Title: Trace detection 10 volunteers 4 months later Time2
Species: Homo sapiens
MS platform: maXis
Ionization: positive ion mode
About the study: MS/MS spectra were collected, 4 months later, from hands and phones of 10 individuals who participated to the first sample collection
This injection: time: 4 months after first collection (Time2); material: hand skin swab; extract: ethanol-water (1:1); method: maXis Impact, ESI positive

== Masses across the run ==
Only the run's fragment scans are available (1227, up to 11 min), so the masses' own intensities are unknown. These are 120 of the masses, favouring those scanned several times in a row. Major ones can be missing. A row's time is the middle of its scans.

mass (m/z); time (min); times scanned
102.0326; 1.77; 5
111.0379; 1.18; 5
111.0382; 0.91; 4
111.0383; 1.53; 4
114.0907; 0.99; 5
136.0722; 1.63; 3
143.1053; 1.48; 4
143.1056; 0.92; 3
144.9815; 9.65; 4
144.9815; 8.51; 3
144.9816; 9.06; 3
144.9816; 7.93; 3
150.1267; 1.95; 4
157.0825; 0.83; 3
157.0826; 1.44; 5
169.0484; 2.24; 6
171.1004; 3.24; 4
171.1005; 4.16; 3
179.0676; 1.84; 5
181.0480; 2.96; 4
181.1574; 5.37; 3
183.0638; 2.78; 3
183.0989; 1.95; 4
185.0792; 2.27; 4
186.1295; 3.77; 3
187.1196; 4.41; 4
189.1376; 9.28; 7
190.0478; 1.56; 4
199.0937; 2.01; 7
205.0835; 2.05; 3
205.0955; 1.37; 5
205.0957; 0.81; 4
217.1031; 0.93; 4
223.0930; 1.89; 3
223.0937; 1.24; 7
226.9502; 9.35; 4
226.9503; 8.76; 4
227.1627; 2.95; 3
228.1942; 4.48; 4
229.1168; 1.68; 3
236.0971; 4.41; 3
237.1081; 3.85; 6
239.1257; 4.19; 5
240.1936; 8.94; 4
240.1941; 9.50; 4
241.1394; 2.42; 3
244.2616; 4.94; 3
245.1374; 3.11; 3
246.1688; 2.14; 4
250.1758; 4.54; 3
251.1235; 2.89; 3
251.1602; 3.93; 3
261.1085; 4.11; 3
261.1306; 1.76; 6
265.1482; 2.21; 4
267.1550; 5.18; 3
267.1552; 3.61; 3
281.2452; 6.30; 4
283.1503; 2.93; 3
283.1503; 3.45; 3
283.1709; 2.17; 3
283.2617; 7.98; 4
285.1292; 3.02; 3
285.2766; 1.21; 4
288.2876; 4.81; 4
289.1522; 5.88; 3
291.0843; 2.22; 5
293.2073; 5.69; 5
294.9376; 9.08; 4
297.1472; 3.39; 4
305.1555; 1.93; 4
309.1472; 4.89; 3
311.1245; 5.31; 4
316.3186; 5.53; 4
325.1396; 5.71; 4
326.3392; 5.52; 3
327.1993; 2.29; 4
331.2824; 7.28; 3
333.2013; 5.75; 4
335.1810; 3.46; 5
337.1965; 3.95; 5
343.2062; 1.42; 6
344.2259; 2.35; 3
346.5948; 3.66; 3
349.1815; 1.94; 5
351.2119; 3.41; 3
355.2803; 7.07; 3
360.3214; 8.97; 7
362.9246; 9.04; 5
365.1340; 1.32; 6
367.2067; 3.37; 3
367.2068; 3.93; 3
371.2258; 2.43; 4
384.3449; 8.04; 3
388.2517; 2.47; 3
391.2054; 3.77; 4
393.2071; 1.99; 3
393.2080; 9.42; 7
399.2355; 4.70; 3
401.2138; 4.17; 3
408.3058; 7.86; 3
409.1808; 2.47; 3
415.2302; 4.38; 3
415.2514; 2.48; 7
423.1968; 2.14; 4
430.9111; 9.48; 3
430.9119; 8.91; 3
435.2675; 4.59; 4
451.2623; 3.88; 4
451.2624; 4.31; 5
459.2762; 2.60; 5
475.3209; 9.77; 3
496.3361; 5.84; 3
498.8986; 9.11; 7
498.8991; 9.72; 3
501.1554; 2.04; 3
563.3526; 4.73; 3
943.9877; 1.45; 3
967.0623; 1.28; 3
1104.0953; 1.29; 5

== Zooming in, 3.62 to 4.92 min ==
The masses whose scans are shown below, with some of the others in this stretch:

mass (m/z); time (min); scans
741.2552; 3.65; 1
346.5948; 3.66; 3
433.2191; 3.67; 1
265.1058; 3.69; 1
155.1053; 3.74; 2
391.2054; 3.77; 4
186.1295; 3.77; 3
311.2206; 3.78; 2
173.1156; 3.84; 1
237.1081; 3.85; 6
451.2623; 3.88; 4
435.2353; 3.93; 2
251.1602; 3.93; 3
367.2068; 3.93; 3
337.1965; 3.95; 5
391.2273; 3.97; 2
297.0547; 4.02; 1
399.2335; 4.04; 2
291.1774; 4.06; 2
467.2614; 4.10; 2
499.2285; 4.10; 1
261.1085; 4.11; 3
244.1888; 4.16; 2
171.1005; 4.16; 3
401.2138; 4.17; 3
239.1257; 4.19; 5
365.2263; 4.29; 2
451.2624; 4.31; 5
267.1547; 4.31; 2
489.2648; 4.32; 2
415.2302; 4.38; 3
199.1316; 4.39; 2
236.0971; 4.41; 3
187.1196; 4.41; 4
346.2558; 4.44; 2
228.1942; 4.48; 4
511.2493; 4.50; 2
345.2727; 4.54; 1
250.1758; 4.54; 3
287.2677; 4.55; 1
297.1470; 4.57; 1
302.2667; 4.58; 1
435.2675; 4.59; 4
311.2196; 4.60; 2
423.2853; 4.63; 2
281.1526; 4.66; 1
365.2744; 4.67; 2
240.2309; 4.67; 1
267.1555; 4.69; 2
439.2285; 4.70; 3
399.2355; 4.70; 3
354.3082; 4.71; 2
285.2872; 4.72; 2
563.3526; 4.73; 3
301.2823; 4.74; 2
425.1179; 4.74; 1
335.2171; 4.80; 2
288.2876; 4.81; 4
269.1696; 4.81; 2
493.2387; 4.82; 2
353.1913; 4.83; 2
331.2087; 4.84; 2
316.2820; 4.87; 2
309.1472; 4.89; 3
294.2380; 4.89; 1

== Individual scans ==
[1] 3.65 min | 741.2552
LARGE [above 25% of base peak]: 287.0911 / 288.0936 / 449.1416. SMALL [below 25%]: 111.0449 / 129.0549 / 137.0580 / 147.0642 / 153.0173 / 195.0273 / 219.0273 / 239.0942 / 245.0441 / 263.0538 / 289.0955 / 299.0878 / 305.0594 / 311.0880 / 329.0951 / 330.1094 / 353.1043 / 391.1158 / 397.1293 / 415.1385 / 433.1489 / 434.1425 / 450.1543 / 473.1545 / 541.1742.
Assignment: Best ion formula, uncertain: C34H45O18+. Confidence 0.81.
Peaks: m/z 541.1742 C21H33O16+; m/z 473.1545 C17H29O15+; m/z 449.1416 C22H25O10+; m/z 433.1489 C22H25O9+; m/z 415.1385 C22H23O8+; m/z 329.0951 C25H13O+; m/z 287.0911 C16H15O5+; m/z 263.0538 C13H11O6+; m/z 245.0441 C13H9O5+; m/z 219.0273 C11H7O5+; m/z 195.0273 C9H7O5+; m/z 153.0173 C7H5O4+; m/z 147.0642 C6H11O4+; m/z 137.0580 C8H9O2+; m/z 129.0549 C6H9O3+; m/z 111.0449 C6H7O2+

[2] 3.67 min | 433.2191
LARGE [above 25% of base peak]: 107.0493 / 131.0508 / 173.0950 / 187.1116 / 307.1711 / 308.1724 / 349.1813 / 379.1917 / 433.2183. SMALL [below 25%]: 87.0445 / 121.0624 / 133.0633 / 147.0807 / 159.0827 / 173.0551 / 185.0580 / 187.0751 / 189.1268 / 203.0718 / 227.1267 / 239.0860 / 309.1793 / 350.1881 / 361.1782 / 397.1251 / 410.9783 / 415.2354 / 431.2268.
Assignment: Likely formula C24H32O7 ([M+H]+, ion C24H33O7+). Confidence 0.95.
Peaks: m/z 433.2183 C24H33O7+ (precursor); m/z 379.1917 C24H27O4+ loss of 3 H2O; m/z 361.1782 C24H25O3+; m/z 349.1813 C23H25O3+; m/z 227.1267 C12H19O4+; m/z 203.0718 C12H11O3+; m/z 189.1268 C13H17O+; m/z 187.1116 C13H15O+; m/z 187.0751 C12H11O2+; m/z 185.0580 C12H9O2+; m/z 173.0950 C12H13O+; m/z 147.0807 C10H11O+; m/z 133.0633 C9H9O+; m/z 131.0508 C9H7O+; m/z 107.0493 C7H7O+; m/z 87.0445 C4H7O2+

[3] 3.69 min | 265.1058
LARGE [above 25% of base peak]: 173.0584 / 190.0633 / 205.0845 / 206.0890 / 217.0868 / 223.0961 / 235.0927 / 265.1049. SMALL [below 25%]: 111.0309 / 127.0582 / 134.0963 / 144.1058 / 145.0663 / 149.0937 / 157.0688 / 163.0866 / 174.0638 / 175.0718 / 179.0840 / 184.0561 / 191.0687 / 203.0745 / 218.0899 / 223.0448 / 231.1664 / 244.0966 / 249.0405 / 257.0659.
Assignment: The ion is C14H17O5+. Confidence 0.99.
Peaks: m/z 265.1049 C14H17O5+ (precursor); m/z 223.0961 C12H15O4+ loss of C2H2O; m/z 217.0868 C13H13O3+ loss of CH4O2; m/z 205.0845 C12H13O3+ loss of C2H4O2; m/z 173.0584 C11H9O2+ loss of C3H8O3; m/z 145.0663 C10H9O+

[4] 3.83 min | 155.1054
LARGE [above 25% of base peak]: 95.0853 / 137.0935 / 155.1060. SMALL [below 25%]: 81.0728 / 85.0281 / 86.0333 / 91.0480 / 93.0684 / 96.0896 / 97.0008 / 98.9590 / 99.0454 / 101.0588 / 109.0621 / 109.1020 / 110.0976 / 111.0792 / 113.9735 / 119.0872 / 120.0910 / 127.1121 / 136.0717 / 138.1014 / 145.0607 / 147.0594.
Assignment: Likely formula C9H14O2 ([M+H]+, ion C9H15O2+). Confidence 0.94. Likely class: Lactones.
Candidates for C9H14O2 [M+H]+, with the chance of each: Octahydrocoumarin, trans-(-)-, O=C1CCC2CCCCC2O1 0.33; 5-pent-1-enyloxolan-2-one, CCCC=CC1CCC(=O)O1 0.18; 5-(3-methylbut-1-enyl)oxolan-2-one, CC(C)C=CC1CCC(=O)O1 0.05; 5-(2,2-dimethylcyclopropyl)oxolan-2-one, CC1(C)CC1C1CCC(=O)O1 0.03; other 0.41
Peaks: m/z 155.1060 C9H15O2+ (precursor); m/z 127.1121 C8H15O+ loss of CO; m/z 119.0872 C9H11+ loss of 2 H2O; m/z 111.0792 C7H11O+ loss of C2H4O; m/z 109.1020 C8H13+ loss of CH2O2; m/z 101.0588 C5H9O2+ loss of C4H6; m/z 99.0454 C5H7O2+ loss of C4H8; m/z 95.0853 C7H11+ loss of C2H4O2; m/z 93.0684 C7H9+ loss of C2H6O2; m/z 85.0281 C4H5O2+ loss of C5H10

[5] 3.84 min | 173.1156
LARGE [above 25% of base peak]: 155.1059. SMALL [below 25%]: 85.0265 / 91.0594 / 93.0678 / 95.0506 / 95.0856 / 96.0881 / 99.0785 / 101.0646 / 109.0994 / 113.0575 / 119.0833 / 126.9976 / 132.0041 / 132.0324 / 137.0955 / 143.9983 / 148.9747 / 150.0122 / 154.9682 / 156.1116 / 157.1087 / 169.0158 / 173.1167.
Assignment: Likely formula C9H16O3 ([M+H]+, ion C9H17O3+). Confidence 0.95.
Candidates for C9H16O3 [M+H]+, with the chance of each: Hexacyclonate, O=C(O)CC1(CO)CCCCC1 0.24; 6-(2-hydroxybutyl)oxan-2-one, CCC(O)CC1CCCC(=O)O1 0.09; FA 9:1+1O, O=CCCCCCCCC(=O)O 0.08; 8-oxo-nonanoic acid, CC(=O)CCCCCCC(=O)O 0.07; other 0.52
Peaks: m/z 173.1167 C9H17O3+ (precursor); m/z 155.1059 C9H15O2+ loss of H2O; m/z 137.0955 C9H13O+ loss of 2 H2O; m/z 109.0994 C8H13+ loss of CH2O2 + H2O; m/z 99.0785 C6H11O+ loss of C3H6O2; m/z 95.0856 C7H11+ loss of C2H6O3; m/z 95.0506 C6H7O+; m/z 85.0265 C4H5O2+ loss of C5H12O

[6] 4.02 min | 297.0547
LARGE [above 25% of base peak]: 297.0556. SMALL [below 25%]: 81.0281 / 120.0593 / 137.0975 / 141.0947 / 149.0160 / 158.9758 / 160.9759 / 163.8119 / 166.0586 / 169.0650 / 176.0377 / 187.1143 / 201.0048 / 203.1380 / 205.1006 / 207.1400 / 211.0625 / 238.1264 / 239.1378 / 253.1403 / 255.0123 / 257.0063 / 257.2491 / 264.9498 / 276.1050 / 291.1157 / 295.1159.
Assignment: [M+H]+ of C14H14Cl2N2O; best candidate, uncertain: imazalil, C=CCOC(Cn1ccnc1)c1ccc(Cl)cc1Cl.

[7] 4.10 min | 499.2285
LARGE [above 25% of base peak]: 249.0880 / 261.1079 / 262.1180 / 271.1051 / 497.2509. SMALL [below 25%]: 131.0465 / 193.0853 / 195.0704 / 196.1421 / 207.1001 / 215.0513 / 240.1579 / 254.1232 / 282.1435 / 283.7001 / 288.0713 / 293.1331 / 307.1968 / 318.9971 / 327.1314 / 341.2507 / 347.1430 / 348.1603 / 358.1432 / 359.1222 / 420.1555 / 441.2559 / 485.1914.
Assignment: Likely formula C13H18O4 ([2M+Na]+, ion C26H36NaO8+). Confidence 0.92. Likely class: Benzene and substituted derivatives. This ion alone may not settle the call.
Peaks: m/z 347.1430 C17H24NaO6+; m/z 341.2507 C23H33O2+; m/z 293.1331 C14H22NaO5+; m/z 261.1079 C13H18NaO4+; m/z 131.0465 C7H8NaO+

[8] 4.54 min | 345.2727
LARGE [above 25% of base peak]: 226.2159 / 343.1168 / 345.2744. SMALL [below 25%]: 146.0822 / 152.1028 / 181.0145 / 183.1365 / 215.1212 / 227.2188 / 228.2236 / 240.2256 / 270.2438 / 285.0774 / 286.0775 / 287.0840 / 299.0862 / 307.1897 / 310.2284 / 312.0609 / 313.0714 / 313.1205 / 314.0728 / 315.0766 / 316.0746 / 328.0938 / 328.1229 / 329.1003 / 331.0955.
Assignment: Best ion formula, uncertain: C18H37N2O4+. A better scan would help confirm this. Confidence 0.51.
Candidates for C18H36N2O4 [M+H]+, with the chance of each: CCCCCCCCCCCC(=O)NCCN(CCO)CC(=O)O 0.30; other 0.70
Peaks: m/z 345.2744 C18H37N2O4+ (precursor); m/z 226.2159 C14H28NO+

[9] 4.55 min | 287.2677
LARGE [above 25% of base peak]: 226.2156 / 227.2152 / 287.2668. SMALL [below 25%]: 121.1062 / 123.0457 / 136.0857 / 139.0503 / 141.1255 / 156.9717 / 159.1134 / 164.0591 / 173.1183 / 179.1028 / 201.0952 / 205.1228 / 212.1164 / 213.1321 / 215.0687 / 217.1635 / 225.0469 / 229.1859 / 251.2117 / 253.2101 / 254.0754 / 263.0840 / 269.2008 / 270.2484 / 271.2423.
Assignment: Best ion formula, uncertain: C16H35N2O2+. A better scan would help confirm this. Some main peaks are unassigned, so the spectrum may be mixed.

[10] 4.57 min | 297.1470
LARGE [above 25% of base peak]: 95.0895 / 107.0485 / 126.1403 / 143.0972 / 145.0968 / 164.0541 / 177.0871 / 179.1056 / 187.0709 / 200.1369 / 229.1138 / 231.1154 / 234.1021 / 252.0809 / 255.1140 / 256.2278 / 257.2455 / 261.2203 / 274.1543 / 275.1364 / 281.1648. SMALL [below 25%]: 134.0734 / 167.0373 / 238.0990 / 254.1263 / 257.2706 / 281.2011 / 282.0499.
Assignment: Best ion formula, uncertain: C19H21O3+. A better scan would help confirm this. Some main peaks are unassigned, so the spectrum may be mixed.

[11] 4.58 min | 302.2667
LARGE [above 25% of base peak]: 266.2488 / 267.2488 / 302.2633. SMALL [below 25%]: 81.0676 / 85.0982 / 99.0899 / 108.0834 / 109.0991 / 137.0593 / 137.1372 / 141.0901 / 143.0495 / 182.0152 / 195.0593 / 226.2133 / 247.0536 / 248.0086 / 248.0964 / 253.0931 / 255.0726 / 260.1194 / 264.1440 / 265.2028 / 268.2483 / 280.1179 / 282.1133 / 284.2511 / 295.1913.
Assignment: Best ion formula, uncertain: C17H36NO3+. A better scan would help confirm this. Some main peaks are unassigned, so the spectrum may be mixed.

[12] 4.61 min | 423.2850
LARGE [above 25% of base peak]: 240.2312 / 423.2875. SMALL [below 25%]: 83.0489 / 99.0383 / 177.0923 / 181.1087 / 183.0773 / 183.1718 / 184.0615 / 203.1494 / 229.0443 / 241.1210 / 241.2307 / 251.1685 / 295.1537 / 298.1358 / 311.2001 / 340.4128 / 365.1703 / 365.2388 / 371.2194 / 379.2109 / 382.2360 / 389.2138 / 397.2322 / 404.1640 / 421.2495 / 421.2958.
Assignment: Likely CCCCCCCCCCCC(=O)NCCC[N+](C)(C)CC(O)CS(=O)(=O)[O-] or a close isomer (C20H42N2O5S, [M+H]+). Confidence 0.71.
Peaks: m/z 423.2875 C20H43N2O5S+ (precursor); m/z 365.2388 C18H37O5S+ loss of C2H6N2; m/z 295.1537 C13H27O5S+; m/z 251.1685 C12H27O3S+; m/z 241.1210 C8H21N2O4S+; m/z 240.2312 C15H30NO+; m/z 183.0773 C8H11N2O3+; m/z 83.0489 C5H7O+

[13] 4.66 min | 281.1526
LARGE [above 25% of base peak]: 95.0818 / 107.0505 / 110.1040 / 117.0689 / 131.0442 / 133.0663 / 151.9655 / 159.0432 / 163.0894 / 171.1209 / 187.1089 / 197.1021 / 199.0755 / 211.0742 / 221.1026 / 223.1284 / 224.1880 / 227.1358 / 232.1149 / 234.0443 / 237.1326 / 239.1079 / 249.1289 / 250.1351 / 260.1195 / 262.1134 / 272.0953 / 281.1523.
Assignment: Best ion formula, uncertain: C19H21O2+. A better scan would help confirm this. Some main peaks are unassigned, so the spectrum may be mixed.

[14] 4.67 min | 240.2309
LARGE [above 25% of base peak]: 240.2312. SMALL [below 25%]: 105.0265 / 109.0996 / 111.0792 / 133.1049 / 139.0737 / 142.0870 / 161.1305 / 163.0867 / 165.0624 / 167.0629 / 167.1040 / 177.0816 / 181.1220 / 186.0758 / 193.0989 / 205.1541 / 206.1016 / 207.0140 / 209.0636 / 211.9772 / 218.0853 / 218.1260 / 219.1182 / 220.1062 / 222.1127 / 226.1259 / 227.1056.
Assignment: Best ion formula, uncertain: C15H30NO+. May be an in-source fragment.

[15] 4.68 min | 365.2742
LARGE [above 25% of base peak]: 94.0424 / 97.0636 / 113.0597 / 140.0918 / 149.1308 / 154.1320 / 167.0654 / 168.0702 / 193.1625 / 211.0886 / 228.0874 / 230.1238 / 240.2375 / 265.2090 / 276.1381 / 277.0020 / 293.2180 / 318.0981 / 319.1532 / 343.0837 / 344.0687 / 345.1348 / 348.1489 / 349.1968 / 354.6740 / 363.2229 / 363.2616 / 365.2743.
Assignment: Best ion formula, uncertain: C19H38N2NaO3+. A better scan would help confirm this. Some main peaks are unassigned, so the spectrum may be mixed.

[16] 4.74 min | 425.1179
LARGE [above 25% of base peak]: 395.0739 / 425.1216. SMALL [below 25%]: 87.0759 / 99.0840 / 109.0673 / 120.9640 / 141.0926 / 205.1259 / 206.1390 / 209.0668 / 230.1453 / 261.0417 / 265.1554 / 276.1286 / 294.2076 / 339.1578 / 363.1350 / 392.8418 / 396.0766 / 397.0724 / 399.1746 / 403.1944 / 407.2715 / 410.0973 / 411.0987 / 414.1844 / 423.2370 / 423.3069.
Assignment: Likely formula C21H22O8 ([M+Na]+, ion C21H22NaO8+). Confidence 0.85. Likely class: Flavonoids.
Peaks: m/z 425.1216 C21H22NaO8+ (precursor); m/z 395.0739 C19H16NaO8+ loss of C2H6; m/z 261.0417 C13H9O6+; m/z 141.0926 C8H13O2+

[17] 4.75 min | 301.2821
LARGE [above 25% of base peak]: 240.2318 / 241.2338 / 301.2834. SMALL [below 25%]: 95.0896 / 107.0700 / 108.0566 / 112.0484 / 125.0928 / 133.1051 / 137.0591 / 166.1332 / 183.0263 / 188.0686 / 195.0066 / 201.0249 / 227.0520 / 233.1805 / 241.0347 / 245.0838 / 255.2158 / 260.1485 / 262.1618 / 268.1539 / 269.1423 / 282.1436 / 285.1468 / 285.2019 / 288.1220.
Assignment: Best ion formula, uncertain: C17H37N2O2+. A better scan would help confirm this. Some main peaks are unassigned, so the spectrum may be mixed.

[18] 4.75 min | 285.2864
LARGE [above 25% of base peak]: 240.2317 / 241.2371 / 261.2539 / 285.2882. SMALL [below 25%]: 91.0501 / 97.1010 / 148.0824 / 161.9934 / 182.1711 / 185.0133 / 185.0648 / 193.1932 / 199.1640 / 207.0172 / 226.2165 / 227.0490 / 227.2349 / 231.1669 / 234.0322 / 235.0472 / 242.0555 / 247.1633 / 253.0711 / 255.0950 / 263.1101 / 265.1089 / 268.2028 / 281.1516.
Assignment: Best ion formula, uncertain: C17H37N2O+. A better scan would help confirm this. Some main peaks are unassigned, so the spectrum may be mixed.

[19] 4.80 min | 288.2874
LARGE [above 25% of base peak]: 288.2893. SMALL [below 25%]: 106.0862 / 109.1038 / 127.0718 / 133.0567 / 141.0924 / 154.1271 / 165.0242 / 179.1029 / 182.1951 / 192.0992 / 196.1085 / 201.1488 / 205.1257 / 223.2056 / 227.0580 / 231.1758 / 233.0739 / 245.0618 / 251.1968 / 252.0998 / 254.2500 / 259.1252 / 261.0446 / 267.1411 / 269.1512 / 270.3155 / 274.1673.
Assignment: Best ion formula, uncertain: C17H38NO2+. A better scan would help confirm this.

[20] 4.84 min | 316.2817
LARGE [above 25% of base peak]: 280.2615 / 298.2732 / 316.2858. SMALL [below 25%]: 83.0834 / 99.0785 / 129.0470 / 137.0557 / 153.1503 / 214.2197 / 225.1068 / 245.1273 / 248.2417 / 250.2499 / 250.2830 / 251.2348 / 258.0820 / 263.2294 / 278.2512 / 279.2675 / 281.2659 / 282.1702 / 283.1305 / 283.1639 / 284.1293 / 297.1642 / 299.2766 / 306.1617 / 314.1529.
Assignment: Best ion formula, uncertain: C18H38NO3+. A better scan would help confirm this. Some main peaks are unassigned, so the spectrum may be mixed.

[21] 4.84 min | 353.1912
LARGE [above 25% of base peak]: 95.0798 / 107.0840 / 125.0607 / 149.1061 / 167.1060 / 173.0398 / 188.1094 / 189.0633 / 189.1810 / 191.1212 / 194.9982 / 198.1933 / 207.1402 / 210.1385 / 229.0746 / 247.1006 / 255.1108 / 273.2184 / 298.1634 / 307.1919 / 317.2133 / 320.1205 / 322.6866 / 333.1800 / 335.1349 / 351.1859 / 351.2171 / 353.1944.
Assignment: Best ion formula, uncertain: C17H30NaO6+. This ion alone may not settle the call. Some main peaks are unassigned, so the spectrum may be mixed.

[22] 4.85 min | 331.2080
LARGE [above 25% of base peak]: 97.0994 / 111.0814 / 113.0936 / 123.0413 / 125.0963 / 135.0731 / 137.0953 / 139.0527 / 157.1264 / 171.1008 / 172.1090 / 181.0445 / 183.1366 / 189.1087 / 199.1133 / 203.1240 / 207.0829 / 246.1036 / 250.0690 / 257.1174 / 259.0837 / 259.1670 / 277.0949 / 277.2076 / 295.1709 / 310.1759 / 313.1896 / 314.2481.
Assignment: Best ion formula, uncertain: C17H31O6+. A better scan would help confirm this. Some main peaks are unassigned, so the spectrum may be mixed.

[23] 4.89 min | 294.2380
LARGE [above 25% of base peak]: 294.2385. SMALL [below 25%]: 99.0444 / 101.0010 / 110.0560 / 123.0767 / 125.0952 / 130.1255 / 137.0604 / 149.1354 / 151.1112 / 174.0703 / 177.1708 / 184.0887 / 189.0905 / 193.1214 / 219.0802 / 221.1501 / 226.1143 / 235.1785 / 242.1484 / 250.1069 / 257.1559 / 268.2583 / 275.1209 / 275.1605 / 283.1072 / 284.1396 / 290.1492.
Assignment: Best ion formula, uncertain: C16H33NNaO2+. This ion alone may not settle the call.

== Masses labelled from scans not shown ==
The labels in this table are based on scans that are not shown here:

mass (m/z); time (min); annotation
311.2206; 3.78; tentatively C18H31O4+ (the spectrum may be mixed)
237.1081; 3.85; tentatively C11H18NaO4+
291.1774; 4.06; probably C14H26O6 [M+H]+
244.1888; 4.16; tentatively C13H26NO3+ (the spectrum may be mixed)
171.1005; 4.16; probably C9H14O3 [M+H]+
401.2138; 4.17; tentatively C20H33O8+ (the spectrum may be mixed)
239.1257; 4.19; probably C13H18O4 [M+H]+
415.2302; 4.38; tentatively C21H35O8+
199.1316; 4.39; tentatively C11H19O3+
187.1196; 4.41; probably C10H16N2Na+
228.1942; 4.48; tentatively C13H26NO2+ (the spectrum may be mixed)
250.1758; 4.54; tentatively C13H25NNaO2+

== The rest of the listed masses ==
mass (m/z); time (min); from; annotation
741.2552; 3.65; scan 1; tentatively C34H45O18+
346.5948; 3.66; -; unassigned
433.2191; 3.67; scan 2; probably C24H32O7 [M+H]+
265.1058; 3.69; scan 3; C14H17O5+
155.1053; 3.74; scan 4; probably C9H14O2 [M+H]+
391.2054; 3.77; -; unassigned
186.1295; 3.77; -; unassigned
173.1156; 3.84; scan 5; probably C9H16O3 [M+H]+
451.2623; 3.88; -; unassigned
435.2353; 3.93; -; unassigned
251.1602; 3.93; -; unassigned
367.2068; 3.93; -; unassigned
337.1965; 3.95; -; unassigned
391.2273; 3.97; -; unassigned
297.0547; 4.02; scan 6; tentatively imazalil, C14H14Cl2N2O [M+H]+
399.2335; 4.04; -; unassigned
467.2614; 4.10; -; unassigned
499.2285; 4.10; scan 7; probably C13H18O4 [2M+Na]+
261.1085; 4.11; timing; probably [M+Na]+ of the molecule that gives 239.1257 (C13H18O4)
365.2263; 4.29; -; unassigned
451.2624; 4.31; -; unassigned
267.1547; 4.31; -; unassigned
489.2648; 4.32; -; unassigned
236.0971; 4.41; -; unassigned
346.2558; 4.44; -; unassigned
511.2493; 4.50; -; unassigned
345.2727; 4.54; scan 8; tentatively C18H37N2O4+
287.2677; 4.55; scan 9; tentatively C16H35N2O2+ (the spectrum may be mixed)
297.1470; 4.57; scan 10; tentatively C19H21O3+ (the spectrum may be mixed)
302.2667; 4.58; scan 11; tentatively C17H36NO3+ (the spectrum may be mixed)
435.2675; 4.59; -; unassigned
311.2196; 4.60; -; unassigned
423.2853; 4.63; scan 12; likely CCCCCCCCCCCC(=O)NCCC[N+](C)(C)CC(O)CS(=O)(=O)[O-] or an isomer, C20H42N2O5S [M+H]+, usually a lab contaminant
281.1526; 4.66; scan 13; tentatively C19H21O2+ (the spectrum may be mixed)
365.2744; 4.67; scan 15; tentatively C19H38N2NaO3+ (the spectrum may be mixed)
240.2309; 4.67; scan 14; tentatively C15H30NO+
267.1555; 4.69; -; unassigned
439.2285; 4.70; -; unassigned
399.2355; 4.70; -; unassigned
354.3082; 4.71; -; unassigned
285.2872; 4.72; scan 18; tentatively C17H37N2O+ (the spectrum may be mixed)
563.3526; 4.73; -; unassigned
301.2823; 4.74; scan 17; tentatively C17H37N2O2+ (the spectrum may be mixed)
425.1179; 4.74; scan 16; probably C21H22O8 [M+Na]+
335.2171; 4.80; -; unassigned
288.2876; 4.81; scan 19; tentatively C17H38NO2+
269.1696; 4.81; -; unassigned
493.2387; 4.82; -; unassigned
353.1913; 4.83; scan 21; tentatively C17H30NaO6+ (the spectrum may be mixed)
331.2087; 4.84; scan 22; tentatively C17H31O6+ (the spectrum may be mixed)
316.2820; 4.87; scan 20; tentatively C18H38NO3+ (the spectrum may be mixed)
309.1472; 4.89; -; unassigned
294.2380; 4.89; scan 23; tentatively C16H33NNaO2+

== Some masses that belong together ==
- At 4.19 min, 2 masses probably come from one molecule, C13H18O4: 239.1257 [M+H]+ and 261.1085 [M+Na]+.